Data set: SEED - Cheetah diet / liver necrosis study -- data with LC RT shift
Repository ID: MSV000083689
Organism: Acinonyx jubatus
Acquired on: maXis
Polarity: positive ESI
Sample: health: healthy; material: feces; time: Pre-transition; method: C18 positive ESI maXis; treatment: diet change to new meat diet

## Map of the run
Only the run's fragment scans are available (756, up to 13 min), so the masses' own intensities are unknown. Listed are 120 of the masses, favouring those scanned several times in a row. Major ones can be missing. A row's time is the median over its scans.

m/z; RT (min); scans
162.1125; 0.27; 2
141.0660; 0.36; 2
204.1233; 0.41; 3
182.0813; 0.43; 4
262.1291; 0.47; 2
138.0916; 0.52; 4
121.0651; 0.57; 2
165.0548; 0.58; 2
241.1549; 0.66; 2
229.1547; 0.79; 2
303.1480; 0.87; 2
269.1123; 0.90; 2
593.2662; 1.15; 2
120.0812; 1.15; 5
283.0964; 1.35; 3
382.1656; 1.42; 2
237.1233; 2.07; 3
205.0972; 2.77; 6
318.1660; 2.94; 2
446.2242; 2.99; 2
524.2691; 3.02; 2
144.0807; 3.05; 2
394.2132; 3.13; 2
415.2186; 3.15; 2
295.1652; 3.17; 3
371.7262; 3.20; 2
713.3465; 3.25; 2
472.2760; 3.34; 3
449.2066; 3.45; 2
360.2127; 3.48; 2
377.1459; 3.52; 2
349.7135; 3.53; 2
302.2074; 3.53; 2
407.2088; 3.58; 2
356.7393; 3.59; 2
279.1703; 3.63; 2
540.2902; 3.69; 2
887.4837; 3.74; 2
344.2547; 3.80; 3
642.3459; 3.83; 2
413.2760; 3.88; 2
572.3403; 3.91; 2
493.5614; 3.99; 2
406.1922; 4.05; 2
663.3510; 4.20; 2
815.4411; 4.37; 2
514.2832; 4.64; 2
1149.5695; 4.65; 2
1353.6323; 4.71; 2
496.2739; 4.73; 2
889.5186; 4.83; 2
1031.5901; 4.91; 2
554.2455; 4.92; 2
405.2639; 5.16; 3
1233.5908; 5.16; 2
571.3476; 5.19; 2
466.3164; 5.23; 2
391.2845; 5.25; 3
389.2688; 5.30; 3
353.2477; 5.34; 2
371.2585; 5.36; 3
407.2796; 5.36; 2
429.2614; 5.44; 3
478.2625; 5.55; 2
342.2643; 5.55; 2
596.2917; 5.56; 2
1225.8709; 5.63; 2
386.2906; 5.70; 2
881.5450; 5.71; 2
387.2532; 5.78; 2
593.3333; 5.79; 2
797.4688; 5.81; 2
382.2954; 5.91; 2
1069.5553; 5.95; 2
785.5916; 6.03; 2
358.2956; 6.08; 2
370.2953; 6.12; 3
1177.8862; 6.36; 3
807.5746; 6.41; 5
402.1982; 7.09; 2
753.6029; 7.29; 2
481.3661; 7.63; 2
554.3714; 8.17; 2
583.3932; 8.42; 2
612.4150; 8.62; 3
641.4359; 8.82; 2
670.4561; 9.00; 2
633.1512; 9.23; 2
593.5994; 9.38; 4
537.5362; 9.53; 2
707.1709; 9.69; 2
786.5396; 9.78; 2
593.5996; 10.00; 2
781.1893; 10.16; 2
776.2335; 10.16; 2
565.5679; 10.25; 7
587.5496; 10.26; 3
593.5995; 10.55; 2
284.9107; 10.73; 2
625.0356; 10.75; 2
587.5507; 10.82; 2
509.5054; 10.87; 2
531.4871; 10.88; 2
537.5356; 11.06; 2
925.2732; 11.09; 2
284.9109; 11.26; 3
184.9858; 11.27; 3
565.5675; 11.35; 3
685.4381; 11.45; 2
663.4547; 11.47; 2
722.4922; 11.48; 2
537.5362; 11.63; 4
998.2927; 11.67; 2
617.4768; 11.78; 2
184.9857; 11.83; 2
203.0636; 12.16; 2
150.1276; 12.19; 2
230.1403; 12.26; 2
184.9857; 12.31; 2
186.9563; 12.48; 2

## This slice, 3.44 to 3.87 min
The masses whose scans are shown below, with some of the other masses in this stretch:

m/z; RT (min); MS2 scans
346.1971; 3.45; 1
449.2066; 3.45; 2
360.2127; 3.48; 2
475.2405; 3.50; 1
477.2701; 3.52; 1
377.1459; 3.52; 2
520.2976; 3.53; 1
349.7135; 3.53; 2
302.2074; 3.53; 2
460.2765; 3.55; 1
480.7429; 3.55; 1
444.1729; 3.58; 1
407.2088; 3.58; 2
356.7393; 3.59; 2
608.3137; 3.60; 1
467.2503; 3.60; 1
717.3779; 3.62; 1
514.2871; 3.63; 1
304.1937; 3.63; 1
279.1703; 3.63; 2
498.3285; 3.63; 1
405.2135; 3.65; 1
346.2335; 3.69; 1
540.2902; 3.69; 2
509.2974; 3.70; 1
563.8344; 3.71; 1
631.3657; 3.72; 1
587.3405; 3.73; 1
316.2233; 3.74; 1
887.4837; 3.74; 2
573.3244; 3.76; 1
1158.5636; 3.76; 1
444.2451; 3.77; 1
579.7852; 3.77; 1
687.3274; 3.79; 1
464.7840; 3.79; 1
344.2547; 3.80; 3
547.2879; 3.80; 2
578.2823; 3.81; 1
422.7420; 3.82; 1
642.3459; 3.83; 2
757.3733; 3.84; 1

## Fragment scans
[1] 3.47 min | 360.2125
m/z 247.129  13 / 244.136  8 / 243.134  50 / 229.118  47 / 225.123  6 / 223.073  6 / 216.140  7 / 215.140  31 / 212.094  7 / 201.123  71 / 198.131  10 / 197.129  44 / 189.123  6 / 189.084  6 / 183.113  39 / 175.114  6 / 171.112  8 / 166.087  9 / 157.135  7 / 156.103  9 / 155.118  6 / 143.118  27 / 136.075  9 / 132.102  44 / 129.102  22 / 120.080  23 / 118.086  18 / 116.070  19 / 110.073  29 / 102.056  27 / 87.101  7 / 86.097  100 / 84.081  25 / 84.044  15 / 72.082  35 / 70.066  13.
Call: [M+H]+ of C16H29N3O6; a weak lead is Ile-Glu-Val, CCC(C)C(N)C(=O)NC(CCC(=O)O)C(=O)NC(C(=O)O)C(C)C or something close to it.
Fragment ions: 247.129 C10H19N2O5+; 243.134 C11H19N2O4+; 229.118 C10H17N2O4+; 225.123 C11H17N2O3+; 215.140 C10H19N2O3+; 201.123 C9H17N2O3+; 197.129 C10H17N2O2+; 189.123 C8H17N2O3+; 183.113 C9H15N2O2+; 171.112 C8H15N2O2+; 166.087 C9H12NO2+; 156.103 C8H14NO2+; 155.118 C8H15N2O+; 143.118 C7H15N2O+; 136.075 C8H10NO+; 132.102 C6H14NO2+; 129.102 C6H13N2O+; 120.080 C8H10N+; 118.086 C5H12NO2+; 116.070 C5H10NO2+; 86.097 C5H12N+; 84.081 C5H10N+; 84.044 C4H6NO+; 70.066 C4H8N+
Possible structures for C16H29N3O6 [M+H]+ (probability): Ile-Glu-Val, CCC(C)C(N)C(=O)NC(CCC(=O)O)C(=O)NC(C(=O)O)C(C)C (0.43); Leu-Glu-Val, CC(C)CC(N)C(=O)NC(CCC(=O)O)C(=O)NC(C(=O)O)C(C)C (0.09); other (0.48)

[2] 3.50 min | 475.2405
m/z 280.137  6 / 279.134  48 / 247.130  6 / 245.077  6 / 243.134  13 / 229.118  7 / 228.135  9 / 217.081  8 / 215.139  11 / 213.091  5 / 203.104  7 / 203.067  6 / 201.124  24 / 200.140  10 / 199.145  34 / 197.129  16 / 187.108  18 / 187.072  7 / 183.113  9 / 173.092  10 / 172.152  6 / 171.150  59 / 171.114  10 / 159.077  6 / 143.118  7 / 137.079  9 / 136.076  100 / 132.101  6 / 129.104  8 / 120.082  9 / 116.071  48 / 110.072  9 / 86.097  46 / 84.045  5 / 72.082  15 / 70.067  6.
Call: C20H35N4O9+; most likely C20H34N4O9 as [M+H]+. No structure assigned. Likely class: Polypeptides. This scan alone may not settle the call.
Fragment ions: 279.134 C14H19N2O4+; 247.130 C10H19N2O5+; 245.077 C9H13N2O6+; 243.134 C11H19N2O4+; 229.118 C10H17N2O4+; 228.135 C10H18N3O3+; 217.081 C8H13N2O5+; 215.139 C10H19N2O3+; 213.091 C14H13O2+; 203.067 C7H11N2O5+; 201.124 C9H17N2O3+; 200.140 C9H18N3O2+; 199.145 C10H19N2O2+; 197.129 C10H17N2O2+; 187.108 C8H15N2O3+; 187.072 C7H11N2O4+; 183.113 C9H15N2O2+; 173.092 C7H13N2O3+; 171.150 C9H19N2O+; 159.077 C6H11N2O3+; 143.118 C7H15N2O+; 136.076 C8H10NO+; 132.101 C6H14NO2+; 116.071 C5H10NO2+; 110.072 C5H8N3+; 86.097 C5H12N+; 84.045 C4H6NO+; 72.082 C4H10N+

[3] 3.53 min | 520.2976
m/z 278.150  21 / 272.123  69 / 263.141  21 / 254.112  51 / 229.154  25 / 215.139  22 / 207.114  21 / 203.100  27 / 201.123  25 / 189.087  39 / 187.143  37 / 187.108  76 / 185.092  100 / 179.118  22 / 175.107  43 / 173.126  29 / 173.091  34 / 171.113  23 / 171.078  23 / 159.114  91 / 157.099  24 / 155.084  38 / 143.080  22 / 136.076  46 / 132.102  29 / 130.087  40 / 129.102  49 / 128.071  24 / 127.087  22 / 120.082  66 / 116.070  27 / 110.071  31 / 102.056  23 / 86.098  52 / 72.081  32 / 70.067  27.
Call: Best ion formula, uncertain: C22H42N5O9+.
Fragment ions: 278.150 C14H20N3O3+; 263.141 C17H17N3+•; 229.154 C11H21N2O3+; 215.139 C10H19N2O3+; 201.123 C9H17N2O3+; 189.087 C7H13N2O4+; 187.143 C9H19N2O2+; 187.108 C8H15N2O3+; 185.092 C8H13N2O3+; 179.118 C10H15N2O+; 173.091 C7H13N2O3+; 171.113 C8H15N2O2+; 159.114 C7H15N2O2+; 136.076 C8H10NO+; 132.102 C6H14NO2+; 130.087 C6H12NO2+; 129.102 C6H13N2O+; 128.071 C6H10NO2+; 127.087 C6H11N2O+; 120.082 C8H10N+; 116.070 C5H10NO2+; 110.071 C5H8N3+; 102.056 C4H8NO2+; 72.081 C4H10N+

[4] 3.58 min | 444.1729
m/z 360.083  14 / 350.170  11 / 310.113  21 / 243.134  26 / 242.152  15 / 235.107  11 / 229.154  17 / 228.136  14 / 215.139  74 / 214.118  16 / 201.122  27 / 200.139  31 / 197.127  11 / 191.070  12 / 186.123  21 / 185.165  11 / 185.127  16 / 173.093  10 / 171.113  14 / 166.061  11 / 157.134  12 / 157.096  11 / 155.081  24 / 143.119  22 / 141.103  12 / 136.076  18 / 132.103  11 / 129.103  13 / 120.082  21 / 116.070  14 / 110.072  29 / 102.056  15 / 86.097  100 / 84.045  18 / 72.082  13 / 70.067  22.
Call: Small ions: 173.093 C7H13N2O3+, 171.113 C8H15N2O2+, 166.061 C7H8N3O2+, 155.081 C7H11N2O2+, 136.076 C8H10NO+, 110.072 C5H8N3+. Formula: undetermined. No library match.

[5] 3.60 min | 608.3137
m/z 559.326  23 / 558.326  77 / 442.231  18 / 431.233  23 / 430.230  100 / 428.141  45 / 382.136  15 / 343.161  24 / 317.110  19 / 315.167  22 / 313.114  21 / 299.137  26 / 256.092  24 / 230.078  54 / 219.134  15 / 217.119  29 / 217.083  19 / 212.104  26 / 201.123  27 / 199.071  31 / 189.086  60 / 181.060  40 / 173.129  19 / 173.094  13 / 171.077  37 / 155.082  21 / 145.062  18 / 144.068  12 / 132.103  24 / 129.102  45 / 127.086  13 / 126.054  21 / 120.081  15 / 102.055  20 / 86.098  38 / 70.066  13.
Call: Small ions: 173.129 C8H17N2O2+, 155.082 C7H11N2O2+, 132.103 C6H14NO2+, 129.102 C6H13N2O+, 127.086 C6H11N2O+, 120.081 C8H10N+, 102.055 C4H8NO2+. Formula: undetermined. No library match.

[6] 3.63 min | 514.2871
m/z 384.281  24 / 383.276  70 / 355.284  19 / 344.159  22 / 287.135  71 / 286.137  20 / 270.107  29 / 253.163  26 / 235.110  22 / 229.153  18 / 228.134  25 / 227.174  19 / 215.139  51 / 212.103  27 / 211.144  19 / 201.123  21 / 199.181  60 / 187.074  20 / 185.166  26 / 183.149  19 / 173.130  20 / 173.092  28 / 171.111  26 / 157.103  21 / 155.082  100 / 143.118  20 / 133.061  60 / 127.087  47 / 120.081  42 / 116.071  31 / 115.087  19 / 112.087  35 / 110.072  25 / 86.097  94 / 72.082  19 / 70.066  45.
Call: Small ions: 173.092 C7H13N2O3+, 155.082 C7H11N2O2+, 143.118 C7H15N2O+, 127.087 C6H11N2O+, 120.081 C8H10N+, 116.071 C5H10NO2+, 115.087 C5H11N2O+, 112.087 C5H10N3+, 110.072 C5H8N3+. Formula: undetermined. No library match.

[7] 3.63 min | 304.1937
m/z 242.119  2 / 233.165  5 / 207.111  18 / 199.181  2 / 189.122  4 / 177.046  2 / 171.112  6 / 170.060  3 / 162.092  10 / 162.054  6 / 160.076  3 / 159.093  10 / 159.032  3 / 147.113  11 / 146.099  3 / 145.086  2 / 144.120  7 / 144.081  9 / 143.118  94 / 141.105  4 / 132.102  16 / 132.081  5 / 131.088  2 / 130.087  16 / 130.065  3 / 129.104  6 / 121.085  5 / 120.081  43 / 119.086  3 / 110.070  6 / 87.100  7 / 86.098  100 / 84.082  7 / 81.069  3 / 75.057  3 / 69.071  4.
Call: Small ions: 132.102 C6H14NO2+, 130.087 C6H12NO2+. Formula: undetermined. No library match.

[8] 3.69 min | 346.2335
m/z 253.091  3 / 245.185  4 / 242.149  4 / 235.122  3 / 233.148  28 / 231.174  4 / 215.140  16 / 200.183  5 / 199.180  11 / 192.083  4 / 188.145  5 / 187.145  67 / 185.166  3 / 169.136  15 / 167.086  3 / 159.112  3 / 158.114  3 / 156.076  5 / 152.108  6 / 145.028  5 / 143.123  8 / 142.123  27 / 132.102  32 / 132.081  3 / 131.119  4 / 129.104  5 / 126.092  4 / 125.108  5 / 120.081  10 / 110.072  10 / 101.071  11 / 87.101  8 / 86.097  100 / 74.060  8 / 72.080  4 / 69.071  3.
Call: [M+H]+ of C16H31N3O5; a weak lead is Thr-Leu-Ile, CCC(C)C(NC(=O)C(CC(C)C)NC(=O)C(N)C(C)O)C(=O)O or something close to it. Likely class: Polypeptides.
Fragment ions: 245.185 C12H25N2O3+; 215.140 C10H19N2O3+; 187.145 C9H19N2O2+; 156.076 C6H10N3O2+; 152.108 C9H14NO+; 145.028 C9H5O2+; 142.123 C8H16NO+; 132.102 C6H14NO2+; 125.108 C7H13N2+; 120.081 C8H10N+; 110.072 C5H8N3+; 101.071 C4H9N2O+; 86.097 C5H12N+; 74.060 C3H8NO+

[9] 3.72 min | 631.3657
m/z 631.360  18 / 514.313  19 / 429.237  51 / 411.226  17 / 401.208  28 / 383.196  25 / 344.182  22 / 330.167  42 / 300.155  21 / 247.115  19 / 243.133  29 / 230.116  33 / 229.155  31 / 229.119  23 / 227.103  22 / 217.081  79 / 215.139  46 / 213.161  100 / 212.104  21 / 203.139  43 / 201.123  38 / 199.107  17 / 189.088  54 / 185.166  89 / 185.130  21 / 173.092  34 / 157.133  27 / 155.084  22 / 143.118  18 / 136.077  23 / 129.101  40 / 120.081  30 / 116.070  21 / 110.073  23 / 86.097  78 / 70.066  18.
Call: C28H51N6O10+; most likely C28H50N6O10 as [M+H]+. No structure assigned. This scan alone may not settle the call.
Fragment ions: 631.360 precursor; 514.313 C25H44N3O8+; 429.237 C21H35NO8+•; 411.226 C21H33NO7+•; 344.182 C15H26N3O6+; 330.167 C16H26O7+•; 300.155 C13H22N3O5+; 247.115 C7H15N6O4+; 243.133 C9H17N5O3+•; 230.116 C12H14N4O+•; 229.155 C11H21N2O3+; 229.119 C10H17N2O4+; 227.103 C10H15N2O4+; 217.081 C8H13N2O5+; 215.139 C10H19N2O3+; 213.161 C11H21N2O2+; 212.104 C9H14N3O3+; 203.139 C9H19N2O3+; 201.123 C9H17N2O3+; 199.107 C9H15N2O3+; 185.166 C10H21N2O+; 173.092 C7H13N2O3+; 143.118 C7H15N2O+; 136.077 C8H10NO+; 120.081 C8H10N+; 116.070 C5H10NO2+; 86.097 C5H12N+; 70.066 C4H8N+

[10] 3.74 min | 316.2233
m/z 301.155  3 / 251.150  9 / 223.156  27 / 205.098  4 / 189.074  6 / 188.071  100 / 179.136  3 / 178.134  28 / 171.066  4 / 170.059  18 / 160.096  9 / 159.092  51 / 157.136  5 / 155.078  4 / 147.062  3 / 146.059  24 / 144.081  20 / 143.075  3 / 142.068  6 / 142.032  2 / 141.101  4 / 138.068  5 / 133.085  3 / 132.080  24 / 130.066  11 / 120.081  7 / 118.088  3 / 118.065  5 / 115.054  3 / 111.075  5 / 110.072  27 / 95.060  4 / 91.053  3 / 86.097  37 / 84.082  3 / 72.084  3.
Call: Best ion formula, uncertain: C15H30N3O4+.
Fragment ions: 159.092 C10H11N2+; 146.059 C9H8NO+; 144.081 C10H10N+; 132.080 C9H10N+; 130.066 C9H8N+; 120.081 C8H10N+; 118.065 C8H8N+; 110.072 C5H8N3+; 86.097 C5H12N+

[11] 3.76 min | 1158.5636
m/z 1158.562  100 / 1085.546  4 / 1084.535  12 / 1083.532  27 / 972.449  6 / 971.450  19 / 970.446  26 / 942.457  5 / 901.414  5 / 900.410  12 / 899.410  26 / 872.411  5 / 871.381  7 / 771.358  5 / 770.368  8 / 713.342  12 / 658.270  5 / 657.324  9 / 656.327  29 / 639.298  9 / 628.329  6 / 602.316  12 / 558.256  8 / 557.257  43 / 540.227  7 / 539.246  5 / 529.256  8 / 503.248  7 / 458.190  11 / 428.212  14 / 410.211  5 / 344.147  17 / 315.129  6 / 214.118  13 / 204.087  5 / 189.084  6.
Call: Losses from the precursor: C2H5NO2 to 1083.532. Formula: undetermined. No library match.

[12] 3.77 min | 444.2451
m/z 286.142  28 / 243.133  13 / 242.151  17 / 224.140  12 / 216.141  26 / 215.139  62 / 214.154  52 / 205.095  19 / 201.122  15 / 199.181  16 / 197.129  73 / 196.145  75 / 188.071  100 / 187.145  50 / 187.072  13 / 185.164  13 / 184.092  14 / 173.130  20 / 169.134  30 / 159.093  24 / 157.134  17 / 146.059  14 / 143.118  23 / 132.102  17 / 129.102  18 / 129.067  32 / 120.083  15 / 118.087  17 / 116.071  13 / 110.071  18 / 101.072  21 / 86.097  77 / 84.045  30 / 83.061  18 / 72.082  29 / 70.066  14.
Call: Small ions: 169.134 C9H17N2O+, 157.134 C8H17N2O+, 143.118 C7H15N2O+, 132.102 C6H14NO2+, 118.087 C5H12NO2+, 116.071 C5H10NO2+, 110.071 C5H8N3+, 86.097 C5H12N+. Formula: undetermined. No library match.

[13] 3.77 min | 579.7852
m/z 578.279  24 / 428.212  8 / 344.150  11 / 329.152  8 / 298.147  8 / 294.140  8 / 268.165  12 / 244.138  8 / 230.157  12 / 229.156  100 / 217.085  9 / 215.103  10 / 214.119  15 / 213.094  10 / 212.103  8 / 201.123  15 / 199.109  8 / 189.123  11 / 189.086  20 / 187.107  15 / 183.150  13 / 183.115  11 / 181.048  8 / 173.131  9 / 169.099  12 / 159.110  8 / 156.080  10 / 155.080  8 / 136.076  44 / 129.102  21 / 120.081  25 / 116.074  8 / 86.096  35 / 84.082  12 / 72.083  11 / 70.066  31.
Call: Small ions: 129.102 C6H13N2O+, 120.081 C8H10N+, 86.096 C5H12N+. Formula: undetermined. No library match.

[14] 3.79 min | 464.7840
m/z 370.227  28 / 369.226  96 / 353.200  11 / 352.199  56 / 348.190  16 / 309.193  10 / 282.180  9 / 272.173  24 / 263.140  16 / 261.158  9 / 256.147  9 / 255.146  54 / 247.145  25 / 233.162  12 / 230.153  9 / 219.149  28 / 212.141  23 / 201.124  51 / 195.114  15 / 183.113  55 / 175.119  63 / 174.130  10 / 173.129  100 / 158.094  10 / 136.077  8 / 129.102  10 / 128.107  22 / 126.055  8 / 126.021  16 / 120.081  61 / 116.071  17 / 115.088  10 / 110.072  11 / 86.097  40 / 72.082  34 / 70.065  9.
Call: Small ions: 173.129 C8H17N2O2+, 129.102 C6H13N2O+, 128.107 C7H14NO+, 126.055 C6H8NO2+, 120.081 C8H10N+, 116.071 C5H10NO2+, 110.072 C5H8N3+, 70.065 C4H8N+. Formula: undetermined. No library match.

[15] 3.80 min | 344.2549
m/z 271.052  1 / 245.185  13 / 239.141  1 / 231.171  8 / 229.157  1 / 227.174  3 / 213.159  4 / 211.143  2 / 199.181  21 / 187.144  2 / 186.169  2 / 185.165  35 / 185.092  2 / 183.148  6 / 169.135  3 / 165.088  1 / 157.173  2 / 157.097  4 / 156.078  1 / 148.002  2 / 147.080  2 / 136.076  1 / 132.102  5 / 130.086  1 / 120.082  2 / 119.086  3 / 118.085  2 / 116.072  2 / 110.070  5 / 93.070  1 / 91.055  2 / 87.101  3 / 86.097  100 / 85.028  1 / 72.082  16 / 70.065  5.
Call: [M+H]+ of C17H33N3O4; a weak lead is Leu-Ile-Val, CCC(C)C(NC(=O)C(N)CC(C)C)C(=O)NC(C(=O)O)C(C)C or something close to it.
Fragment ions: 245.185 C12H25N2O3+ (loss of C5H9NO); 231.171 C11H23N2O3+; 199.181 C11H23N2O+; 185.165 C10H21N2O+; 132.102 C6H14NO2+; 86.097 C5H12N+; 70.065 C4H8N+

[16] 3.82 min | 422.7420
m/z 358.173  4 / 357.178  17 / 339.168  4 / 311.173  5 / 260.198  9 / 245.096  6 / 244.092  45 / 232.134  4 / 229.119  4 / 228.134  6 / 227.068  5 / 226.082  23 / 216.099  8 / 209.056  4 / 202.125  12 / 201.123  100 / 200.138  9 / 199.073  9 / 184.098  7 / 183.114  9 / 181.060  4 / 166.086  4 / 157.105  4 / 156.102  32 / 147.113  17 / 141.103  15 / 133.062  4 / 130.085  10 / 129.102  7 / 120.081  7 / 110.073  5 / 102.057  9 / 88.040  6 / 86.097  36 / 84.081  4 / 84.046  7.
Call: Small ions: 156.102 C8H14NO2+, 147.113 C6H15N2O2+, 141.103 C7H13N2O+, 120.081 C8H10N+, 88.040 C3H6NO2+, 86.097 C5H12N+. Formula: undetermined. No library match.

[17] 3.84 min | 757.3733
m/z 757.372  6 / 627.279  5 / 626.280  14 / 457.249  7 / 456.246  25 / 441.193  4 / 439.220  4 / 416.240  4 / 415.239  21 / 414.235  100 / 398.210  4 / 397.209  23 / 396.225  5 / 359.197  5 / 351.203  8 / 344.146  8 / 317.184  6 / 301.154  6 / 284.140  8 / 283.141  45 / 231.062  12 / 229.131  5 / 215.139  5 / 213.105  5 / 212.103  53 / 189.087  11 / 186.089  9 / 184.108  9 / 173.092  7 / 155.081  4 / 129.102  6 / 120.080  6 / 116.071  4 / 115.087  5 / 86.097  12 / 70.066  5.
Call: Small ions: 173.092 C7H13N2O3+, 129.102 C6H13N2O+, 86.097 C5H12N+. Formula: undetermined. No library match.

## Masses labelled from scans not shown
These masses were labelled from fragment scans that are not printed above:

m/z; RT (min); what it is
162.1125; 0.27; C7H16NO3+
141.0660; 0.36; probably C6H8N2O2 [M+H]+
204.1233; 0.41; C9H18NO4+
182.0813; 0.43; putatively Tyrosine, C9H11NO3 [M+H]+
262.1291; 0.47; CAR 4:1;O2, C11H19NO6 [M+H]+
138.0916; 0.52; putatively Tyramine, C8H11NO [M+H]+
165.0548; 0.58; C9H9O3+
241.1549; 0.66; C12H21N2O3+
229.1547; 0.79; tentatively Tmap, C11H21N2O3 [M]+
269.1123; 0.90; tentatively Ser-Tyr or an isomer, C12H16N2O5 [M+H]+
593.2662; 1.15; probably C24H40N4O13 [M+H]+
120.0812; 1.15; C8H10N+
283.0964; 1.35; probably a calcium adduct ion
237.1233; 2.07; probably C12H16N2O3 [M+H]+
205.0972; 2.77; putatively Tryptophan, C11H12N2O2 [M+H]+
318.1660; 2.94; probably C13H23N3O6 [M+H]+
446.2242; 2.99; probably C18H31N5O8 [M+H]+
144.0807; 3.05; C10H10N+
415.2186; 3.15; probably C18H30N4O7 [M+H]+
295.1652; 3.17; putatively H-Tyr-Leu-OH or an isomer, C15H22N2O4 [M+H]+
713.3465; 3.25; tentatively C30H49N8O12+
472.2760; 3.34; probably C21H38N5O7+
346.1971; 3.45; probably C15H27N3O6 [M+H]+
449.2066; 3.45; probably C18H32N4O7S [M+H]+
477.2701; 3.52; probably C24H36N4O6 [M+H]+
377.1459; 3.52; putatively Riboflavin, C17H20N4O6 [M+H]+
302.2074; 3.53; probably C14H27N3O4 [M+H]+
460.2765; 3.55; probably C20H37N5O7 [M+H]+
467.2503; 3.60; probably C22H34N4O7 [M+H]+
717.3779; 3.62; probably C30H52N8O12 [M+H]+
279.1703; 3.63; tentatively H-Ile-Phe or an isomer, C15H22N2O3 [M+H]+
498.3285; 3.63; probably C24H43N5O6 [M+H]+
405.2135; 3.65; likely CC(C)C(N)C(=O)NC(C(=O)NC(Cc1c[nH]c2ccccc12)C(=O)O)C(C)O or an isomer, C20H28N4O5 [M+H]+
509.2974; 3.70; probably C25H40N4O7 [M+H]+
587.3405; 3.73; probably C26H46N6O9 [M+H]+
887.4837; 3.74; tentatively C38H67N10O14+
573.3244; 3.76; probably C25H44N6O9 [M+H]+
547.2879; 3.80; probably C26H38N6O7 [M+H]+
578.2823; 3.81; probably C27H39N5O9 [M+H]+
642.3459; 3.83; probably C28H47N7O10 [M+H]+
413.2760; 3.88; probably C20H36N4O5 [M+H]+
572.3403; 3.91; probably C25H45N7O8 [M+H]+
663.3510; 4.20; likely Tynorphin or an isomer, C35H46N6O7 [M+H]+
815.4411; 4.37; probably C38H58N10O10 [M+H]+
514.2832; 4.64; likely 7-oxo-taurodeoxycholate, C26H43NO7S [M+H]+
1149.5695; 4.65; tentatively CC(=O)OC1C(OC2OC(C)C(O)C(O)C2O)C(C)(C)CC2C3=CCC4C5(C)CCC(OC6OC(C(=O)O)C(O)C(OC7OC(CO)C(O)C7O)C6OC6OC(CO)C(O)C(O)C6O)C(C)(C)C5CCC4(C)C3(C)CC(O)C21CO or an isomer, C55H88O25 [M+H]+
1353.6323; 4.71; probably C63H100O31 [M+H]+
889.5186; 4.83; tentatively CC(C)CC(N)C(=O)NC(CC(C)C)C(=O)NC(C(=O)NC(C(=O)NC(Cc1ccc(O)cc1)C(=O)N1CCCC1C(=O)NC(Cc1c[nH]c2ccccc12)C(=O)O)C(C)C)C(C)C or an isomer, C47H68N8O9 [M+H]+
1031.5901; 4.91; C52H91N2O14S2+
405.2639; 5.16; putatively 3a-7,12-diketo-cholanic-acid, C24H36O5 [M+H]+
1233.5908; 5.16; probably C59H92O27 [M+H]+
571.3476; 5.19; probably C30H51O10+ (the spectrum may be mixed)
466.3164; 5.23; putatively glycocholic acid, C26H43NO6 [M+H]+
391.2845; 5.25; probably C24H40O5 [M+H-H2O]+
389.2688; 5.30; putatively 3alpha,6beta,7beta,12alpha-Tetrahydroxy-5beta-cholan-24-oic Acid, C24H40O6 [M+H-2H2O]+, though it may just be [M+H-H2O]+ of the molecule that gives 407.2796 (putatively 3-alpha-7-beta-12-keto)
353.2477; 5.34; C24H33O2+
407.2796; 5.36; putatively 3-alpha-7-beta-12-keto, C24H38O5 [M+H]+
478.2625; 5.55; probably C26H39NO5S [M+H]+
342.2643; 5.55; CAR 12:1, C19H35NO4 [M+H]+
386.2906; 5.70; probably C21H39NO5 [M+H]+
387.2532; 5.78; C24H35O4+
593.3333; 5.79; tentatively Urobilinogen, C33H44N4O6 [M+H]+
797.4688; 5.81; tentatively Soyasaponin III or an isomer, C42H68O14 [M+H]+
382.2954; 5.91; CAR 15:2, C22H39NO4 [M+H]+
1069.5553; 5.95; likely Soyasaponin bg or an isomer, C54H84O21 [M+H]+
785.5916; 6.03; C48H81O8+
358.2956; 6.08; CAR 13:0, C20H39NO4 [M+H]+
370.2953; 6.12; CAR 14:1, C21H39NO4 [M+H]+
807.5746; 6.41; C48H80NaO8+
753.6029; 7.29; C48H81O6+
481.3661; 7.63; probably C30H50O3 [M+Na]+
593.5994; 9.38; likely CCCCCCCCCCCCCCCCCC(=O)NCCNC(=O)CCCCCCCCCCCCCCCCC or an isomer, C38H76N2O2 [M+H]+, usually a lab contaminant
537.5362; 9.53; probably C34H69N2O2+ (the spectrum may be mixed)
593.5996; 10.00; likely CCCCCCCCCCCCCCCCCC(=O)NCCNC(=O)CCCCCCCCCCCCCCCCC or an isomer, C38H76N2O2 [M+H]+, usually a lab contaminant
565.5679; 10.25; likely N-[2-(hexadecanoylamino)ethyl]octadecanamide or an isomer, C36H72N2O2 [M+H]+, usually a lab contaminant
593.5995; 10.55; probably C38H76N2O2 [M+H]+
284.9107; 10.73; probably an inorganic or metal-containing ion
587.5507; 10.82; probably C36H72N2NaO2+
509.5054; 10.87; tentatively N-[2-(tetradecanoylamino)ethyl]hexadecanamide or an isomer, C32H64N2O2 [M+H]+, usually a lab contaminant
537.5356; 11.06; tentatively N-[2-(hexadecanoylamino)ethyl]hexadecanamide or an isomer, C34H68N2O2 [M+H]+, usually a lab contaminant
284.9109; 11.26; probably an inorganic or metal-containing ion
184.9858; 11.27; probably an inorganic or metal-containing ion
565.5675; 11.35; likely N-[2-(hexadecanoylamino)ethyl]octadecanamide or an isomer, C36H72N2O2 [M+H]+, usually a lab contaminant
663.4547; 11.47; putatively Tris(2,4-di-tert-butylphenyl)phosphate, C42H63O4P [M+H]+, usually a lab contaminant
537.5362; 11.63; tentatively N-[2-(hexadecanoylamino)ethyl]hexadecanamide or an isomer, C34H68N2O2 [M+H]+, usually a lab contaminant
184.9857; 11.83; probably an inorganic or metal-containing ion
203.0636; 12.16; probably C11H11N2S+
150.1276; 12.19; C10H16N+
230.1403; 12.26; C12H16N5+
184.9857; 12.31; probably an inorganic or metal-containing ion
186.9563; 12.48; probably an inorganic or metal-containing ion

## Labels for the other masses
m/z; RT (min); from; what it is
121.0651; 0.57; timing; probably [M+H-NH3]+ of the molecule that gives 138.0916 (putatively Tyramine)
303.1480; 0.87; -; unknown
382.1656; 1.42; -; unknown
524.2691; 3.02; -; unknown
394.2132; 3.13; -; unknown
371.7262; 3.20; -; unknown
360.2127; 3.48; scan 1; tentatively Ile-Glu-Val or an isomer, C16H29N3O6 [M+H]+
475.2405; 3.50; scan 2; probably C20H34N4O9 [M+H]+
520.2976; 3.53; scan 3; tentatively C22H42N5O9+
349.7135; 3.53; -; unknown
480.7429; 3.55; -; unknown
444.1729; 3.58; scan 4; unknown
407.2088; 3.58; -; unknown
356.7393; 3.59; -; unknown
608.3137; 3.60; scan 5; unknown
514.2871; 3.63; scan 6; unknown
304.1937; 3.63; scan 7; unknown
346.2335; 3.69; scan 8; tentatively Thr-Leu-Ile or an isomer, C16H31N3O5 [M+H]+
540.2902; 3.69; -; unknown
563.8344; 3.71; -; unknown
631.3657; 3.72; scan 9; probably C28H50N6O10 [M+H]+
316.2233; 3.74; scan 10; tentatively C15H30N3O4+
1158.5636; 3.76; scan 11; unknown
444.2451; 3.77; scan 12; unknown
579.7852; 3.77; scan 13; unknown
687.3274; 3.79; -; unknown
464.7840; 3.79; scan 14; unknown
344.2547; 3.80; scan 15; tentatively Leu-Ile-Val or an isomer, C17H33N3O4 [M+H]+
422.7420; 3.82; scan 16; unknown
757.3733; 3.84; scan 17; unknown
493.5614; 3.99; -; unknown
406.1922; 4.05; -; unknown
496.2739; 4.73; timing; probably [M+H-H2O]+ of the molecule that gives 514.2832 (likely 7-oxo-taurodeoxycholate)
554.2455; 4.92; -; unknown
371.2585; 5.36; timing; probably [M+H-2H2O]+ of the molecule that gives 407.2796 (putatively 3-alpha-7-beta-12-keto)
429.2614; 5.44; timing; probably [M+Na]+ of the molecule that gives 407.2796 (putatively 3-alpha-7-beta-12-keto)
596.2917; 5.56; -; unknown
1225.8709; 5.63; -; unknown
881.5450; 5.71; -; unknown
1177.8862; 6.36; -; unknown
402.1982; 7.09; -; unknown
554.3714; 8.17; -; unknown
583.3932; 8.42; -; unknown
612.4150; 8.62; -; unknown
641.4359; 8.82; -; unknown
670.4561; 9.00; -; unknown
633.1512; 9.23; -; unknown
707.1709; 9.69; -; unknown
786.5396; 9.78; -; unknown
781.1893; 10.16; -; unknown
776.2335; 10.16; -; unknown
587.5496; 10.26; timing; probably [M+Na]+ of the molecule that gives 565.5679 (likely N-[2-(hexadecanoylamino)ethyl]octadecanamide or an isomer), usually a lab contaminant
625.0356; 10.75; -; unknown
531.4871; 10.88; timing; probably [M+Na]+ of the molecule that gives 509.5054 (C32H64N2O2), usually a lab contaminant
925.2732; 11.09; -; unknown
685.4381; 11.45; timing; probably [M+Na]+ of the molecule that gives 663.4547 (putatively Tris(2,4-di-tert-butylphenyl)phosphate), usually a lab contaminant
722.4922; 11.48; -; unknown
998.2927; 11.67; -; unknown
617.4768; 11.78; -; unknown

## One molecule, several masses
- At 0.52 min, 2 masses probably come from one molecule, putatively Tyramine (C8H11NO): 138.0916 [M+H]+ and 121.0651 [M+H-NH3]+.
- At 4.64 min, 2 masses probably come from one molecule, likely 7-oxo-taurodeoxycholate (C26H43NO7S): 514.2832 [M+H]+ and 496.2739 [M+H-H2O]+.
- At 5.36 min, 3 masses probably come from one molecule, putatively 3-alpha-7-beta-12-keto (C24H38O5): 407.2796 [M+H]+, 429.2614 [M+Na]+ and 371.2585 [M+H-2H2O]+.
- At 10.25 min, 2 masses probably come from one molecule, likely N-[2-(hexadecanoylamino)ethyl]octadecanamide or an isomer (C36H72N2O2), usually a lab contaminant: 565.5679 [M+H]+ and 587.5496 [M+Na]+.
- At 10.87 min, 2 masses probably come from one molecule, tentatively N-[2-(tetradecanoylamino)ethyl]hexadecanamide or an isomer (C32H64N2O2), usually a lab contaminant: 509.5054 [M+H]+ and 531.4871 [M+Na]+.
- At 11.47 min, 2 masses probably come from one molecule, putatively Tris(2,4-di-tert-butylphenyl)phosphate (C42H63O4P), usually a lab contaminant: 663.4547 [M+H]+ and 685.4381 [M+Na]+.